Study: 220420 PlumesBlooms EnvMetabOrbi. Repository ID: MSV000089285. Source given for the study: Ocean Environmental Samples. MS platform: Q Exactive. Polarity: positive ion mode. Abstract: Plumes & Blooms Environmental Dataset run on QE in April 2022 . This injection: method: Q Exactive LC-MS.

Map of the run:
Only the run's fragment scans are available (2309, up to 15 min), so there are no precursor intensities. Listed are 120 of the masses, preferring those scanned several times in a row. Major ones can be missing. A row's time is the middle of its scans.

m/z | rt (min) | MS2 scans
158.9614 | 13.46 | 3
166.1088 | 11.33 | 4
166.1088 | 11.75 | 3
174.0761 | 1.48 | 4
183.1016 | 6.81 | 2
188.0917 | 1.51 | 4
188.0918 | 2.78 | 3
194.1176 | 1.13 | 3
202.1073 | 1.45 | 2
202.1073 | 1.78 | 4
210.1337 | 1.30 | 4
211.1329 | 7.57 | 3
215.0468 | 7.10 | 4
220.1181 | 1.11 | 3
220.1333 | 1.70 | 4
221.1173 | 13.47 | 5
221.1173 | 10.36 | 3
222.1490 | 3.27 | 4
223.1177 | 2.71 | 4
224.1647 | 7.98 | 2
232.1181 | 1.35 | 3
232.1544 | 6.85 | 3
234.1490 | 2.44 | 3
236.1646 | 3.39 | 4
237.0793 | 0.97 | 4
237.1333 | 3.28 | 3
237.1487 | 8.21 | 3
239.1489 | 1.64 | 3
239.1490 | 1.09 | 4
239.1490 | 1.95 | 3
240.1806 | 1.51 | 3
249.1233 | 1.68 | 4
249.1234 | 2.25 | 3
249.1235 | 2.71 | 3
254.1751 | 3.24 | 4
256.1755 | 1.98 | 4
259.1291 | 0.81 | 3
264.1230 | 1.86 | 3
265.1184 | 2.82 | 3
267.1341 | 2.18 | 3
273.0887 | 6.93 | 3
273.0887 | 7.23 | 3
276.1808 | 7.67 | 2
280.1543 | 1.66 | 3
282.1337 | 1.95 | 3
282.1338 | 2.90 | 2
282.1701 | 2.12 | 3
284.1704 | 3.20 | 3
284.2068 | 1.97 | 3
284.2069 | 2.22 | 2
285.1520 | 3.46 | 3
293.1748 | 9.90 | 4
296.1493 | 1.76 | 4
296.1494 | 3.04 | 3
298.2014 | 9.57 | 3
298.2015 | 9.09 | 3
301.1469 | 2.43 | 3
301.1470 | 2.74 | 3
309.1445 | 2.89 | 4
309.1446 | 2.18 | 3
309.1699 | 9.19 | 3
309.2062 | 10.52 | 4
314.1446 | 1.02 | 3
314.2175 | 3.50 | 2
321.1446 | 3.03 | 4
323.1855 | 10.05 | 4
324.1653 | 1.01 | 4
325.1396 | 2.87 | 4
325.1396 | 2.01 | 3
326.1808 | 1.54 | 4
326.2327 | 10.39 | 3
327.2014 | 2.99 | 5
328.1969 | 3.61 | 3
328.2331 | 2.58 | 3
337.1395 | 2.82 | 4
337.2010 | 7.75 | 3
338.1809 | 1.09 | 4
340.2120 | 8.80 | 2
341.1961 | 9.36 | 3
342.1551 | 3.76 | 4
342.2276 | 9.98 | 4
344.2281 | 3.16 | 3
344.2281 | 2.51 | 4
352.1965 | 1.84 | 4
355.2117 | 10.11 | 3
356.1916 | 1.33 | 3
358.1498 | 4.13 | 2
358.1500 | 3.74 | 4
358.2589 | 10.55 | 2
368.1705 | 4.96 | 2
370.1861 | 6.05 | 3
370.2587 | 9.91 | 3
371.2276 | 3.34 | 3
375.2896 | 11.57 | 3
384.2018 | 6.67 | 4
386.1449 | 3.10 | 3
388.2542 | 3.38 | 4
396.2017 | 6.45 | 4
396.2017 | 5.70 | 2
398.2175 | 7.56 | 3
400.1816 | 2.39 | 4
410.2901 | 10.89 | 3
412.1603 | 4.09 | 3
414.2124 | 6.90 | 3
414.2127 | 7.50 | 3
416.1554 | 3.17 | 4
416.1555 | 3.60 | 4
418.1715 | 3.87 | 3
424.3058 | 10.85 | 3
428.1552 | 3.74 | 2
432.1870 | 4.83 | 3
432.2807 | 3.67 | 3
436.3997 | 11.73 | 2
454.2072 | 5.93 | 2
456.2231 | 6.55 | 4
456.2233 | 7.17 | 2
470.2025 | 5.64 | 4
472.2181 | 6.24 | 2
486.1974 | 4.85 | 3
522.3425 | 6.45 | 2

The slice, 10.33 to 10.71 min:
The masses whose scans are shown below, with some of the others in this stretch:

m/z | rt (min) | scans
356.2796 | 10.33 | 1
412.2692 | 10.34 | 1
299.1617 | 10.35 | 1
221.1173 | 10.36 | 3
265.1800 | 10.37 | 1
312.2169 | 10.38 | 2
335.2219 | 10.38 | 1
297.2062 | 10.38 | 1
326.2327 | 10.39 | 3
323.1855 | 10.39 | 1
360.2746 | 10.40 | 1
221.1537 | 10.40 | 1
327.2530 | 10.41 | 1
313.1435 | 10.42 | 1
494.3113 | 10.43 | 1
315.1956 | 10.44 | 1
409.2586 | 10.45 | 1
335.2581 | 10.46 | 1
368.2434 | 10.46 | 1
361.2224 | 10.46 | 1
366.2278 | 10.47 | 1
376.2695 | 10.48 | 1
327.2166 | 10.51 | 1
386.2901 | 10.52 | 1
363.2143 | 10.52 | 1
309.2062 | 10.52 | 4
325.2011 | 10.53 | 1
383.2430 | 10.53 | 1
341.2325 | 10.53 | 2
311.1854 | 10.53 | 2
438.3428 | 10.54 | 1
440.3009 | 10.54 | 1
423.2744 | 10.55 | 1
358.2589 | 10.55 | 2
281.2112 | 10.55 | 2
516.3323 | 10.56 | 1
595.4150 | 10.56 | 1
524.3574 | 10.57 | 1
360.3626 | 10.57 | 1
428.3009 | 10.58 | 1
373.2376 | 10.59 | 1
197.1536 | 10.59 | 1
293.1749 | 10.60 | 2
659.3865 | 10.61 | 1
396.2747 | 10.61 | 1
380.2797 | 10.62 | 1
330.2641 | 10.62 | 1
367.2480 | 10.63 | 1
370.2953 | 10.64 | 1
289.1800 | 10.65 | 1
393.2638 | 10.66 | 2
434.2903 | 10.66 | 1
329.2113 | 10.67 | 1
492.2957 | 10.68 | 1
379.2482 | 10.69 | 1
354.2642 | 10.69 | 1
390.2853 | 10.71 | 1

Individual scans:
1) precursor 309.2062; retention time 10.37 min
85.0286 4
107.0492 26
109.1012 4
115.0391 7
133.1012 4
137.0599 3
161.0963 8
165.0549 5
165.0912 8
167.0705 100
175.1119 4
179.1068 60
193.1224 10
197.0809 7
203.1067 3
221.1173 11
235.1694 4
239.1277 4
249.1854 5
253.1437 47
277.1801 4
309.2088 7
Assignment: Best ion formula, uncertain: C18H29O4+.
Peaks:
- 107.0492: C7H7O+
- 109.1012: C8H13+
- 115.0391: C5H7O3+
- 161.0963: C11H13O+
- 165.0549: C9H9O3+
- 165.0912: C10H13O2+
- 167.0705: C9H11O3+
- 179.1068: C11H15O2+
- 193.1224: C12H17O2+
- 197.0809: C10H13O4+
- 221.1173: C13H17O3+
- 235.1694: C15H23O2+
- 239.1277: C13H19O4+
- 249.1854: C16H25O2+
- 253.1437: C14H21O4+
- 277.1801: C17H25O3+
- 309.2088: precursor

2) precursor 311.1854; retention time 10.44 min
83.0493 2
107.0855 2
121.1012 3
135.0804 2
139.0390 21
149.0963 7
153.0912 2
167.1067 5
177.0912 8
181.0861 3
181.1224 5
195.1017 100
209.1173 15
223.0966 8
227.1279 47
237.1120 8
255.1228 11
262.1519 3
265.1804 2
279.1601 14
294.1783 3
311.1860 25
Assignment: The ion is C17H27O5+.
Peaks:
- 139.0390: C7H7O3+
- 149.0963: C10H13O+
- 167.1067: C10H15O2+
- 177.0912: C11H13O2+
- 181.1224: C11H17O2+
- 195.1017: C11H15O3+
- 209.1173: C12H17O3+
- 223.0966: C12H15O4+
- 227.1279: C12H19O4+
- 237.1120: C13H17O4+
- 255.1228: C13H19O5+
- 279.1601: C16H23O4+
- 311.1860: precursor

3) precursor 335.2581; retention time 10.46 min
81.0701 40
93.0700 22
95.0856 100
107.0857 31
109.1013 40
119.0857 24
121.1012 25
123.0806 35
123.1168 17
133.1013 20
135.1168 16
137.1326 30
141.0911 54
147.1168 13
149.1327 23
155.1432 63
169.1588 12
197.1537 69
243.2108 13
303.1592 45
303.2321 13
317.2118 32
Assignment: The ion is C21H35O3+.
Peaks:
- 81.0701: C6H9+
- 93.0700: C7H9+
- 95.0856: C7H11+
- 107.0857: C8H11+
- 109.1013: C8H13+
- 119.0857: C9H11+
- 121.1012: C9H13+
- 123.0806: C8H11O+
- 123.1168: C9H15+
- 133.1013: C10H13+
- 135.1168: C10H15+
- 137.1326: C10H17+
- 141.0911: C8H13O2+
- 147.1168: C11H15+
- 149.1327: C11H17+
- 155.1432: C10H19O+
- 169.1588: C11H21O+
- 197.1537: C12H21O2+
- 243.2108: C18H27+
- 303.2321: C20H31O2+

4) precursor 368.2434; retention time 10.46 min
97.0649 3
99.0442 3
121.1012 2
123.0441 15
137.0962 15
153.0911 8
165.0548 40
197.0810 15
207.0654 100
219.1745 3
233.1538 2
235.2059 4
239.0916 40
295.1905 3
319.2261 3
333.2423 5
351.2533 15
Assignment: Best ion formula, uncertain: C20H34NO5+. This scan alone may not settle the call.
Peaks:
- 123.0441: C7H7O2+
- 137.0962: C9H13O+
- 153.0911: C9H13O2+
- 165.0548: C9H9O3+
- 197.0810: C10H13O4+
- 239.0916: C12H15O5+

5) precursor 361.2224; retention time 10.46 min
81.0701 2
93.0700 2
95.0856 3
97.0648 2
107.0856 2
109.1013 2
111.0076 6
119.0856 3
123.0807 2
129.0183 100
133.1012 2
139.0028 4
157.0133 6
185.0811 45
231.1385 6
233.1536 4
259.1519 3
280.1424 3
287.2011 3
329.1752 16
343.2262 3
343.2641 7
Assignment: Tributyl citrate, CCCCOC(=O)CC(O)(CC(=O)OCCCC)C(=O)OCCCC or a close isomer (C18H32O7, [M+H]+).
Peaks:
- 111.0076: C5H3O3+
- 129.0183: C5H5O4+
- 157.0133: C6H5O5+
- 185.0811: C9H13O4+
- 231.1385: C15H19O2+
Structure candidates for C18H32O7 [M+H]+, most likely first:
- Tributyl citrate, CCCCOC(=O)CC(O)(CC(=O)OCCCC)C(=O)OCCCC (28%)
- tris(2-methylpropyl) 2-hydroxypropane-1,2,3-tricarboxylate, CC(C)COC(=O)CC(O)(CC(=O)OCC(C)C)C(=O)OCC(C)C (4%)
- not listed (68%)

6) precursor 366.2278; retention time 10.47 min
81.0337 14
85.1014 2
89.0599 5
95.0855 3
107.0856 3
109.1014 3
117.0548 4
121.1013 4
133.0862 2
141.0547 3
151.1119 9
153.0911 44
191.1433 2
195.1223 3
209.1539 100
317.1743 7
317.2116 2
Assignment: The ion is C20H32NO5+.
Peaks:
- 81.0337: C5H5O+
- 121.1013: C9H13+
- 151.1119: C10H15O+
- 153.0911: C9H13O2+
- 209.1539: C13H21O2+
- 317.1743: C19H25O4+

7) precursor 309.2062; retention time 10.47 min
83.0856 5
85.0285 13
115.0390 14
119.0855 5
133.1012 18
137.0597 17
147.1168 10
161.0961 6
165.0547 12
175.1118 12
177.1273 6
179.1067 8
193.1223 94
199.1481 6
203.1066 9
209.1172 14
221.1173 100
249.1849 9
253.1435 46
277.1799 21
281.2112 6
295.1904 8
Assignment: The ion is C18H29O4+.
Peaks:
- 83.0856: C6H11+
- 85.0285: C4H5O2+
- 115.0390: C5H7O3+
- 119.0855: C9H11+
- 133.1012: C10H13+
- 137.0597: C8H9O2+
- 147.1168: C11H15+
- 161.0961: C11H13O+
- 165.0547: C9H9O3+
- 175.1118: C12H15O+
- 177.1273: C12H17O+
- 179.1067: C11H15O2+
- 193.1223: C12H17O2+
- 199.1481: C15H19+
- 209.1172: C12H17O3+
- 221.1173: C13H17O3+
- 249.1849: C16H25O2+
- 253.1435: C14H21O4+
- 277.1799: C17H25O3+
- 281.2112: C17H29O3+
- 295.1904: C17H27O4+

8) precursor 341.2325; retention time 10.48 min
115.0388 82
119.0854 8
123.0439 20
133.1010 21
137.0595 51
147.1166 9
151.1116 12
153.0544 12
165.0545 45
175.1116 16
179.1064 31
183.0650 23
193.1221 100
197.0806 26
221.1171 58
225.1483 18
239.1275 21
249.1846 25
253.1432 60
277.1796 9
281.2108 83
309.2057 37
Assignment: Ion C19H33O5+, likely [M+H]+ of C19H32O5; structure open.
Peaks:
- 115.0388: C5H7O3+
- 119.0854: C9H11+
- 123.0439: C7H7O2+
- 133.1010: C10H13+
- 137.0595: C8H9O2+
- 147.1166: C11H15+
- 151.1116: C10H15O+
- 153.0544: C8H9O3+
- 165.0545: C9H9O3+
- 175.1116: C12H15O+
- 179.1064: C11H15O2+
- 183.0650: C9H11O4+
- 193.1221: C12H17O2+
- 197.0806: C10H13O4+
- 225.1483: C13H21O3+
- 239.1275: C13H19O4+
- 249.1846: C16H25O2+
- 253.1432: C14H21O4+
- 277.1796: C17H25O3+
- 281.2108: C17H29O3+
- 309.2057: C18H29O4+

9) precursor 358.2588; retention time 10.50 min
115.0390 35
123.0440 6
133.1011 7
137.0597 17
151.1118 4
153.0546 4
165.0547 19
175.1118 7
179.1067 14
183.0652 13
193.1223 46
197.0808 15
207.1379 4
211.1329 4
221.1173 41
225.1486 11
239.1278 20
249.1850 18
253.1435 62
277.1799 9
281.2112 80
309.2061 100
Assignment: Appears at about the same time as scan 8, and together they fit one molecule, C19H32O5, as [M+H]+ there and [M+NH4]+ here. So this ion is probably C19H36NO5+.
Peaks:
- 115.0390: C5H7O3+
- 123.0440: C7H7O2+
- 133.1011: C10H13+
- 137.0597: C8H9O2+
- 151.1118: C10H15O+
- 153.0546: C8H9O3+
- 165.0547: C9H9O3+
- 175.1118: C12H15O+
- 179.1067: C11H15O2+
- 183.0652: C9H11O4+
- 193.1223: C12H17O2+
- 225.1486: C13H21O3+
- 249.1850: C16H25O2+
- 277.1799: C17H25O3+
- 281.2112: C17H29O3+
- 309.2061: C18H29O4+

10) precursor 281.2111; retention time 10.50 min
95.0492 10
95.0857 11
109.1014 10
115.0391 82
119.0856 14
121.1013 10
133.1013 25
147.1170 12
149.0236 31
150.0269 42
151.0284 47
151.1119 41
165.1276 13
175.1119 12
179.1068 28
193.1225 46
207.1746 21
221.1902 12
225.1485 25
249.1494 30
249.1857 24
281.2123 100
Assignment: The ion is C17H29O3+.
Peaks:
- 95.0492: C6H7O+
- 95.0857: C7H11+
- 109.1014: C8H13+
- 115.0391: C5H7O3+
- 119.0856: C9H11+
- 121.1013: C9H13+
- 133.1013: C10H13+
- 147.1170: C11H15+
- 151.1119: C10H15O+
- 165.1276: C11H17O+
- 179.1068: C11H15O2+
- 193.1225: C12H17O2+
- 207.1746: C14H23O+
- 221.1902: C15H25O+
- 225.1485: C13H21O3+
- 249.1857: C16H25O2+
- 281.2123: precursor

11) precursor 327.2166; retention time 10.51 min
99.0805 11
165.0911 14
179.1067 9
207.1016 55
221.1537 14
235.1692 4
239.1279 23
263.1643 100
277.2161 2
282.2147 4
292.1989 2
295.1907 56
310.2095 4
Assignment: Best ion formula, uncertain: C18H31O5+.
Peaks:
- 99.0805: C6H11O+
- 165.0911: C10H13O2+
- 179.1067: C11H15O2+
- 221.1537: C14H21O2+
- 239.1279: C13H19O4+
- 263.1643: C16H23O3+
- 295.1907: C17H27O4+

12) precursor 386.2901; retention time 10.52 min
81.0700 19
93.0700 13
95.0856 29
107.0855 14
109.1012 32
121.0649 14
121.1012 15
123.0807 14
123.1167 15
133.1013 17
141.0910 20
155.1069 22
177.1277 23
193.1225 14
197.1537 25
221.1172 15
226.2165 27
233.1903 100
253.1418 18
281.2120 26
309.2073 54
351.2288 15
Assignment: Best ion formula, uncertain: C21H40NO5+.
Peaks:
- 81.0700: C6H9+
- 93.0700: C7H9+
- 95.0856: C7H11+
- 107.0855: C8H11+
- 109.1012: C8H13+
- 121.0649: C8H9O+
- 121.1012: C9H13+
- 123.0807: C8H11O+
- 123.1167: C9H15+
- 133.1013: C10H13+
- 141.0910: C8H13O2+
- 155.1069: C9H15O2+
- 177.1277: C12H17O+
- 193.1225: C12H17O2+
- 197.1537: C12H21O2+
- 226.2165: C14H28NO+
- 281.2120: C17H29O3+
Structure candidates for C21H36O5 [M+NH4]+, most likely first:
- Carboprost, CCCCCC(C)(O)C=CC1C(O)CC(O)C1CC=CCCCC(=O)O (24%)
- not listed (76%)

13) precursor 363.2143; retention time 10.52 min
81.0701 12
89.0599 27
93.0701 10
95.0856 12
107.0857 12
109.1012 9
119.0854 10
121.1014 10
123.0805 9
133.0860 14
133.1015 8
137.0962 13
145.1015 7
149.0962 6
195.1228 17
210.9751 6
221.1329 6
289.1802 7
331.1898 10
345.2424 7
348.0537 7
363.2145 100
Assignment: Elutes with scan 8, and together they fit one molecule, C19H32O5, as [M+H]+ there and [M+Na]+ here. That would make the ion C19H32NaO5+.
Peaks:
- 81.0701: C6H9+
- 93.0701: C7H9+
- 95.0856: C7H11+
- 107.0857: C8H11+
- 109.1012: C8H13+
- 119.0854: C9H11+
- 121.1014: C9H13+
- 123.0805: C8H11O+
- 133.1015: C10H13+
- 137.0962: C9H13O+
- 145.1015: C11H13+
- 149.0962: C10H13O+
- 195.1228: C8H19O5+
- 221.1329: C17H17+
- 289.1802: C18H25O3+
- 363.2145: precursor

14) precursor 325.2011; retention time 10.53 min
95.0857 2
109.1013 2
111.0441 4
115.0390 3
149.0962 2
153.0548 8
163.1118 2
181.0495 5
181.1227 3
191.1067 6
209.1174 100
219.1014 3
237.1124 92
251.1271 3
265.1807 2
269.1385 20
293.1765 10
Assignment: Best ion formula, uncertain: C18H29O5+.
Peaks:
- 111.0441: C6H7O2+
- 153.0548: C8H9O3+
- 181.0495: C9H9O4+
- 191.1067: C12H15O2+
- 209.1174: C12H17O3+
- 237.1124: C13H17O4+
- 269.1385: C14H21O5+

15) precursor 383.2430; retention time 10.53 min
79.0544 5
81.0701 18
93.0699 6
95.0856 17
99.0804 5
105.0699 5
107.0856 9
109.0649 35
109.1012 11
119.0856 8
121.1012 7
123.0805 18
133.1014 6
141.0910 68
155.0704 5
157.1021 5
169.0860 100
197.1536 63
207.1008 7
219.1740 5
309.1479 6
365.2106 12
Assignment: Best ion formula, uncertain: C21H35O6+.
Peaks:
- 79.0544: C6H7+
- 81.0701: C6H9+
- 93.0699: C7H9+
- 95.0856: C7H11+
- 99.0804: C6H11O+
- 105.0699: C8H9+
- 107.0856: C8H11+
- 109.0649: C7H9O+
- 109.1012: C8H13+
- 119.0856: C9H11+
- 121.1012: C9H13+
- 123.0805: C8H11O+
- 133.1014: C10H13+
- 141.0910: C8H13O2+
- 155.0704: C8H11O3+
- 157.1021: C12H13+
- 169.0860: C9H13O3+
- 197.1536: C12H21O2+
- 207.1008: C12H15O3+
- 219.1740: C15H23O+

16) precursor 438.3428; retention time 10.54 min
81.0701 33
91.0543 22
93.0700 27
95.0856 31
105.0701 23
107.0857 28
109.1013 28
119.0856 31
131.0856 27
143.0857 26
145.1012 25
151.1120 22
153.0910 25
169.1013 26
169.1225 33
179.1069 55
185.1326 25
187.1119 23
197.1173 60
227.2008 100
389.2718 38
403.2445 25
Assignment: Ion C22H48NO7+, likely [M+NH4]+ of C22H44O7; structure open. This scan alone may not settle the call.
Peaks:
- 81.0701: C6H9+
- 91.0543: C7H7+
- 93.0700: C7H9+
- 95.0856: C7H11+
- 105.0701: C8H9+
- 107.0857: C8H11+
- 109.1013: C8H13+
- 119.0856: C9H11+
- 131.0856: C10H11+
- 143.0857: C11H11+
- 145.1012: C11H13+
- 151.1120: C10H15O+
- 153.0910: C9H13O2+
- 169.1013: C13H13+
- 169.1225: C10H17O2+
- 179.1069: C11H15O2+
- 185.1326: C14H17+
- 187.1119: C13H15O+
- 197.1173: C11H17O3+
- 227.2008: C14H27O2+
Structure candidates for C22H44O7 [M+NH4]+, most likely first:
- CCCCCCCCCCCC(=O)OCCOCCOCCOCCOCCO (32%)
- not listed (68%)

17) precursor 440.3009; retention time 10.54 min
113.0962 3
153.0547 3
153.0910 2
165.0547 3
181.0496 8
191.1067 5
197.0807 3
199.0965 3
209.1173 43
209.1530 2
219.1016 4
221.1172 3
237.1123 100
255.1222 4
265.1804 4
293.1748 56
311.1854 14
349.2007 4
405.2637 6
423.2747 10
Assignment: Ion C24H42NO6+, likely [M+NH4]+ of C24H38O6; structure open.
Peaks:
- 181.0496: C9H9O4+
- 191.1067: C12H15O2+
- 209.1173: C12H17O3+
- 219.1016: C13H15O3+
- 237.1123: C13H17O4+
- 255.1222: C13H19O5+
- 293.1748: C17H25O4+
- 311.1854: C17H27O5+
- 405.2637: C24H37O5+
- 423.2747: C24H39O6+

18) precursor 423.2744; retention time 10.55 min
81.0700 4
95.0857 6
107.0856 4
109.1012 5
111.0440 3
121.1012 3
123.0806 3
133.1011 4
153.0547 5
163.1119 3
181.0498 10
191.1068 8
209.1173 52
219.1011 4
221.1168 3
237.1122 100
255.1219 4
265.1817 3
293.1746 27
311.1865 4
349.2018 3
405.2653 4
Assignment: Elutes with scan 17, and together they fit one molecule, C24H38O6, as [M+NH4]+ there and [M+H]+ here. That would make the ion C24H39O6+.
Peaks:
- 95.0857: C7H11+
- 107.0856: C8H11+
- 109.1012: C8H13+
- 153.0547: C8H9O3+
- 181.0498: C9H9O4+
- 191.1068: C12H15O2+
- 209.1173: C12H17O3+
- 237.1122: C13H17O4+
- 255.1219: C13H19O5+
- 293.1746: C17H25O4+

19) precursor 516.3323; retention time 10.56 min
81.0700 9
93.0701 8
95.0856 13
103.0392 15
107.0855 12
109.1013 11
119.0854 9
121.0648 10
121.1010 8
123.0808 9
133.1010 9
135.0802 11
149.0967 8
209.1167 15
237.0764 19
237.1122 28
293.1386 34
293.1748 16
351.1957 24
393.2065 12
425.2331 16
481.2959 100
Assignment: Best ion formula, uncertain: C30H46NO6+.
Peaks:
- 81.0700: C6H9+
- 93.0701: C7H9+
- 95.0856: C7H11+
- 103.0392: C4H7O3+
- 107.0855: C8H11+
- 109.1013: C8H13+
- 119.0854: C9H11+
- 121.0648: C8H9O+
- 121.1010: C9H13+
- 123.0808: C8H11O+
- 133.1010: C10H13+
- 135.0802: C9H11O+
- 149.0967: C10H13O+
- 209.1167: C12H17O3+
- 237.0764: C12H13O5+
- 237.1122: C13H17O4+
- 293.1386: C16H21O5+
- 293.1748: C17H25O4+
- 481.2959: C30H41O5+

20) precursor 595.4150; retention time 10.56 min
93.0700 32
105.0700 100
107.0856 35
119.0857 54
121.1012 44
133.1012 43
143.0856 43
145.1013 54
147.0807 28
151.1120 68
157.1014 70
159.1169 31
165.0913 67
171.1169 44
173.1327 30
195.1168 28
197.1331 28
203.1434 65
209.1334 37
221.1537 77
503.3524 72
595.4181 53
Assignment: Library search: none. Formula candidates: C41H55O3+, score 0.82. The first would be C41H54O3 as [M+H]+. Assuming C41H55O3+: assigned product ions: 503.3524 C34H47O3+, 221.1537 C14H21O2+, 209.1334 C16H17+, 203.1434 C14H19O+, 197.1331 C15H17+, 195.1168 C15H15+, 173.1327 C13H17+, 171.1169 C13H15+, 165.0913 C10H13O2+, 159.1169 C12H15+, 157.1014 C12H13+, 151.1120 C10H15O+, 147.0807 C10H11O+, 145.1013 C11H13+, 143.0856 C11H11+, 133.1012 C10H13+, 121.1012 C9H13+, 119.0857 C9H11+, 107.0856 C8H11+, 105.0700 C8H9+, 93.0700 C7H9+.

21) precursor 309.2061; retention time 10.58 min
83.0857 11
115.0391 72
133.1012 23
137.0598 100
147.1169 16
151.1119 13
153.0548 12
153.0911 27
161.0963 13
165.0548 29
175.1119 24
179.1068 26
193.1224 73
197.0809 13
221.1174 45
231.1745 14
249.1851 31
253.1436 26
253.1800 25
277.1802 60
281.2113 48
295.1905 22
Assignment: The ion is C18H29O4+.
Peaks:
- 83.0857: C6H11+
- 115.0391: C5H7O3+
- 133.1012: C10H13+
- 137.0598: C8H9O2+
- 147.1169: C11H15+
- 151.1119: C10H15O+
- 153.0548: C8H9O3+
- 153.0911: C9H13O2+
- 161.0963: C11H13O+
- 165.0548: C9H9O3+
- 175.1119: C12H15O+
- 179.1068: C11H15O2+
- 193.1224: C12H17O2+
- 197.0809: C10H13O4+
- 221.1174: C13H17O3+
- 231.1745: C16H23O+
- 249.1851: C16H25O2+
- 253.1436: C14H21O4+
- 253.1800: C15H25O3+
- 277.1802: C17H25O3+
- 281.2113: C17H29O3+
- 295.1905: C17H27O4+

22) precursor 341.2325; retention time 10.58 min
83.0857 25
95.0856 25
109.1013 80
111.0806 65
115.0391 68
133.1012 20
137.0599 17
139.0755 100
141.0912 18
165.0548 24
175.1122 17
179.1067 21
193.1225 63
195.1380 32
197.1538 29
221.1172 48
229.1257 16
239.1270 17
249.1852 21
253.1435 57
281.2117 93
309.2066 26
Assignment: Ion C19H33O5+, likely [M+H]+ of C19H32O5; structure open.
Peaks:
- 83.0857: C6H11+
- 95.0856: C7H11+
- 109.1013: C8H13+
- 111.0806: C7H11O+
- 115.0391: C5H7O3+
- 133.1012: C10H13+
- 137.0599: C8H9O2+
- 139.0755: C8H11O2+
- 141.0912: C8H13O2+
- 165.0548: C9H9O3+
- 175.1122: C12H15O+
- 179.1067: C11H15O2+
- 193.1225: C12H17O2+
- 195.1380: C12H19O2+
- 197.1538: C12H21O2+
- 239.1270: C13H19O4+
- 249.1852: C16H25O2+
- 253.1435: C14H21O4+
- 281.2117: C17H29O3+
- 309.2066: C18H29O4+

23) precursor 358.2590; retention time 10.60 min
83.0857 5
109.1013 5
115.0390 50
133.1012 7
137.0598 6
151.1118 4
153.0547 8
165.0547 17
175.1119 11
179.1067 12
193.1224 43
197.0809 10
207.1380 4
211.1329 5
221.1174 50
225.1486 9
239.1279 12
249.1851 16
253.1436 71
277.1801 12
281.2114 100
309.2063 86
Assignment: Comes out with scan 8, and the two masses fit one molecule, C19H32O5, as [M+H]+ there and [M+NH4]+ here. That would make the ion C19H36NO5+.
Peaks:
- 83.0857: C6H11+
- 109.1013: C8H13+
- 115.0390: C5H7O3+
- 133.1012: C10H13+
- 137.0598: C8H9O2+
- 151.1118: C10H15O+
- 153.0547: C8H9O3+
- 165.0547: C9H9O3+
- 175.1119: C12H15O+
- 179.1067: C11H15O2+
- 193.1224: C12H17O2+
- 211.1329: C12H19O3+
- 225.1486: C13H21O3+
- 249.1851: C16H25O2+
- 277.1801: C17H25O3+
- 281.2114: C17H29O3+
- 309.2063: C18H29O4+

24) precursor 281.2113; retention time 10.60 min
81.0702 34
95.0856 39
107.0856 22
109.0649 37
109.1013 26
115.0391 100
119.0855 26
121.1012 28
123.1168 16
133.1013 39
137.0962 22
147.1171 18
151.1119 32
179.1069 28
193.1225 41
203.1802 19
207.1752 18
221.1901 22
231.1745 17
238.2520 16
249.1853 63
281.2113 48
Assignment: The ion is C17H29O3+.
Peaks:
- 81.0702: C6H9+
- 95.0856: C7H11+
- 107.0856: C8H11+
- 109.0649: C7H9O+
- 109.1013: C8H13+
- 115.0391: C5H7O3+
- 119.0855: C9H11+
- 121.1012: C9H13+
- 123.1168: C9H15+
- 133.1013: C10H13+
- 137.0962: C9H13O+
- 147.1171: C11H15+
- 151.1119: C10H15O+
- 179.1069: C11H15O2+
- 193.1225: C12H17O2+
- 203.1802: C15H23+
- 207.1752: C14H23O+
- 221.1901: C15H25O+
- 231.1745: C16H23O+
- 249.1853: C16H25O2+
- 281.2113: precursor

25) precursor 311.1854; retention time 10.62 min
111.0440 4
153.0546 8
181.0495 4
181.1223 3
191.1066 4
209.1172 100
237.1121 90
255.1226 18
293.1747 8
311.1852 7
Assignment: Best ion formula, uncertain: C17H27O5+.
Peaks:
- 153.0546: C8H9O3+
- 181.0495: C9H9O4+
- 191.1066: C12H15O2+
- 209.1172: C12H17O3+
- 237.1121: C13H17O4+
- 255.1226: C13H19O5+
- 293.1747: C17H25O4+
- 311.1852: precursor

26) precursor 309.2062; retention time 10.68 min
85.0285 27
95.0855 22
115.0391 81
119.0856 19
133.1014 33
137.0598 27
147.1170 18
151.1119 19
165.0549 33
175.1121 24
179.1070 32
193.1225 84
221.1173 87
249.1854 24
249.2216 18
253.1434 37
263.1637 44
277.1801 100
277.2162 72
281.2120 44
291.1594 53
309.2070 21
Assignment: Ion C18H29O4+, likely [M+H]+ of C18H28O4; structure open. This scan alone may not settle the call.
Peaks:
- 85.0285: C4H5O2+
- 95.0855: C7H11+
- 115.0391: C5H7O3+
- 119.0856: C9H11+
- 133.1014: C10H13+
- 137.0598: C8H9O2+
- 147.1170: C11H15+
- 151.1119: C10H15O+
- 165.0549: C9H9O3+
- 175.1121: C12H15O+
- 179.1070: C11H15O2+
- 193.1225: C12H17O2+
- 221.1173: C13H17O3+
- 249.1854: C16H25O2+
- 253.1434: C14H21O4+
- 263.1637: C16H23O3+
- 277.1801: C17H25O3+
- 281.2120: C17H29O3+
- 309.2070: precursor
Structure candidates for C18H28O4 [M+H]+, most likely first:
- 5-O-Methylembelin, CCCCCCCCCCCC1=C(O)C(=O)C=C(OC)C1=O (13%)
- 3,6-dibutyl-4,5-diethoxycyclohexa-3,5-diene-1,2-dione, CCCCC1=C(OCC)C(OCC)=C(CCCC)C(=O)C1=O (3%)
- not listed (84%)

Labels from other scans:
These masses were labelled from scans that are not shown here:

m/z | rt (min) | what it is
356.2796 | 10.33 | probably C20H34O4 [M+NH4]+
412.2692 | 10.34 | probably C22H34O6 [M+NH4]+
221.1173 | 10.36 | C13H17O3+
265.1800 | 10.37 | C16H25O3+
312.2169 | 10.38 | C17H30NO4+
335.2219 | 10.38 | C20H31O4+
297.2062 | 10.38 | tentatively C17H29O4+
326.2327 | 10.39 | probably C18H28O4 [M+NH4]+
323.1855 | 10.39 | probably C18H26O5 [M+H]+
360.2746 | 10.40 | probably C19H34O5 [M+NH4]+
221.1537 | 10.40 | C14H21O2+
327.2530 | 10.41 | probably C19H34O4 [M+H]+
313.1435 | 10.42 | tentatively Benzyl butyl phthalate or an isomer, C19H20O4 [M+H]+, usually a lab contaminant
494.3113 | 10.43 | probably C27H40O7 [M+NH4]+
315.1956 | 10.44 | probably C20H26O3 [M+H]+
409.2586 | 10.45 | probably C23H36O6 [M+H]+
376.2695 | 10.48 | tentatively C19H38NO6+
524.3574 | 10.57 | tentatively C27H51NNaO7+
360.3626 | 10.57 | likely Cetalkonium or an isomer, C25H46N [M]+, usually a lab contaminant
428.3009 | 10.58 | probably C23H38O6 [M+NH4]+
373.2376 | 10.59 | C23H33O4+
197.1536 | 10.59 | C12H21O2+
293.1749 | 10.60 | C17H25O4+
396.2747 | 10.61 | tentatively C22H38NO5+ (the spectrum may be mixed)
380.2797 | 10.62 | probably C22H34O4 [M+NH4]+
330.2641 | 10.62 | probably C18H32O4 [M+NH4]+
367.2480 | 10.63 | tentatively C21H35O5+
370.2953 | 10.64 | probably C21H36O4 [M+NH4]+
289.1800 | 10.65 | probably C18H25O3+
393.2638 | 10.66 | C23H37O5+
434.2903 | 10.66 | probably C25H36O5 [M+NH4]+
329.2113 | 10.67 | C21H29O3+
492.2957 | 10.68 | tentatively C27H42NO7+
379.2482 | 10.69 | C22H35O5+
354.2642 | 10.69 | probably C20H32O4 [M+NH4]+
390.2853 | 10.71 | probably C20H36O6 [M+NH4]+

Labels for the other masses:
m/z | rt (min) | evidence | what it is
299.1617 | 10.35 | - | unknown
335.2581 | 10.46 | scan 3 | C21H35O3+
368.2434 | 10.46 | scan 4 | tentatively C20H34NO5+
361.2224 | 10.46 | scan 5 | Tributyl citrate or an isomer, C18H32O7 [M+H]+, usually a lab contaminant
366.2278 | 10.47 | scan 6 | C20H32NO5+
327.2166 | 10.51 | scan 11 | tentatively C18H31O5+
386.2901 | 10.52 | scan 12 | tentatively C21H40NO5+
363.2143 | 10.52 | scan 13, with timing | probably [M+Na]+ of the molecule that gives 341.2325 (C19H32O5)
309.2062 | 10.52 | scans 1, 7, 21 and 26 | probably C18H28O4 [M+H]+
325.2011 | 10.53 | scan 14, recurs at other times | tentatively C18H29O5+ (perhaps background, or a peak's tail)
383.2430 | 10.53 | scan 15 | tentatively C21H35O6+
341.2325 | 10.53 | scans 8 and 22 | probably C19H32O5 [M+H]+
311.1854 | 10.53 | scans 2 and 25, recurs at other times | C17H27O5+ (perhaps background, or a peak's tail)
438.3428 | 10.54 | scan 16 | probably C22H44O7 [M+NH4]+
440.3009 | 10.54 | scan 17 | probably C24H38O6 [M+NH4]+
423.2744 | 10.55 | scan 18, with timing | probably [M+H]+ of the molecule that gives 440.3009 (C24H38O6)
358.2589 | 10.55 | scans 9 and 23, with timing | probably [M+NH4]+ of the molecule that gives 341.2325 (C19H32O5)
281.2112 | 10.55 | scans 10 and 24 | C17H29O3+
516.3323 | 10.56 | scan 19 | tentatively C30H46NO6+
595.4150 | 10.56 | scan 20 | unknown
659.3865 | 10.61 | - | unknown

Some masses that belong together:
- At 10.53 min, 3 masses probably come from one molecule, C19H32O5: 341.2325 [M+H]+, 363.2143 [M+Na]+ and 358.2589 [M+NH4]+.
- At 10.54 min, 2 masses probably come from one molecule, C24H38O6: 440.3009 [M+NH4]+ and 423.2744 [M+H]+.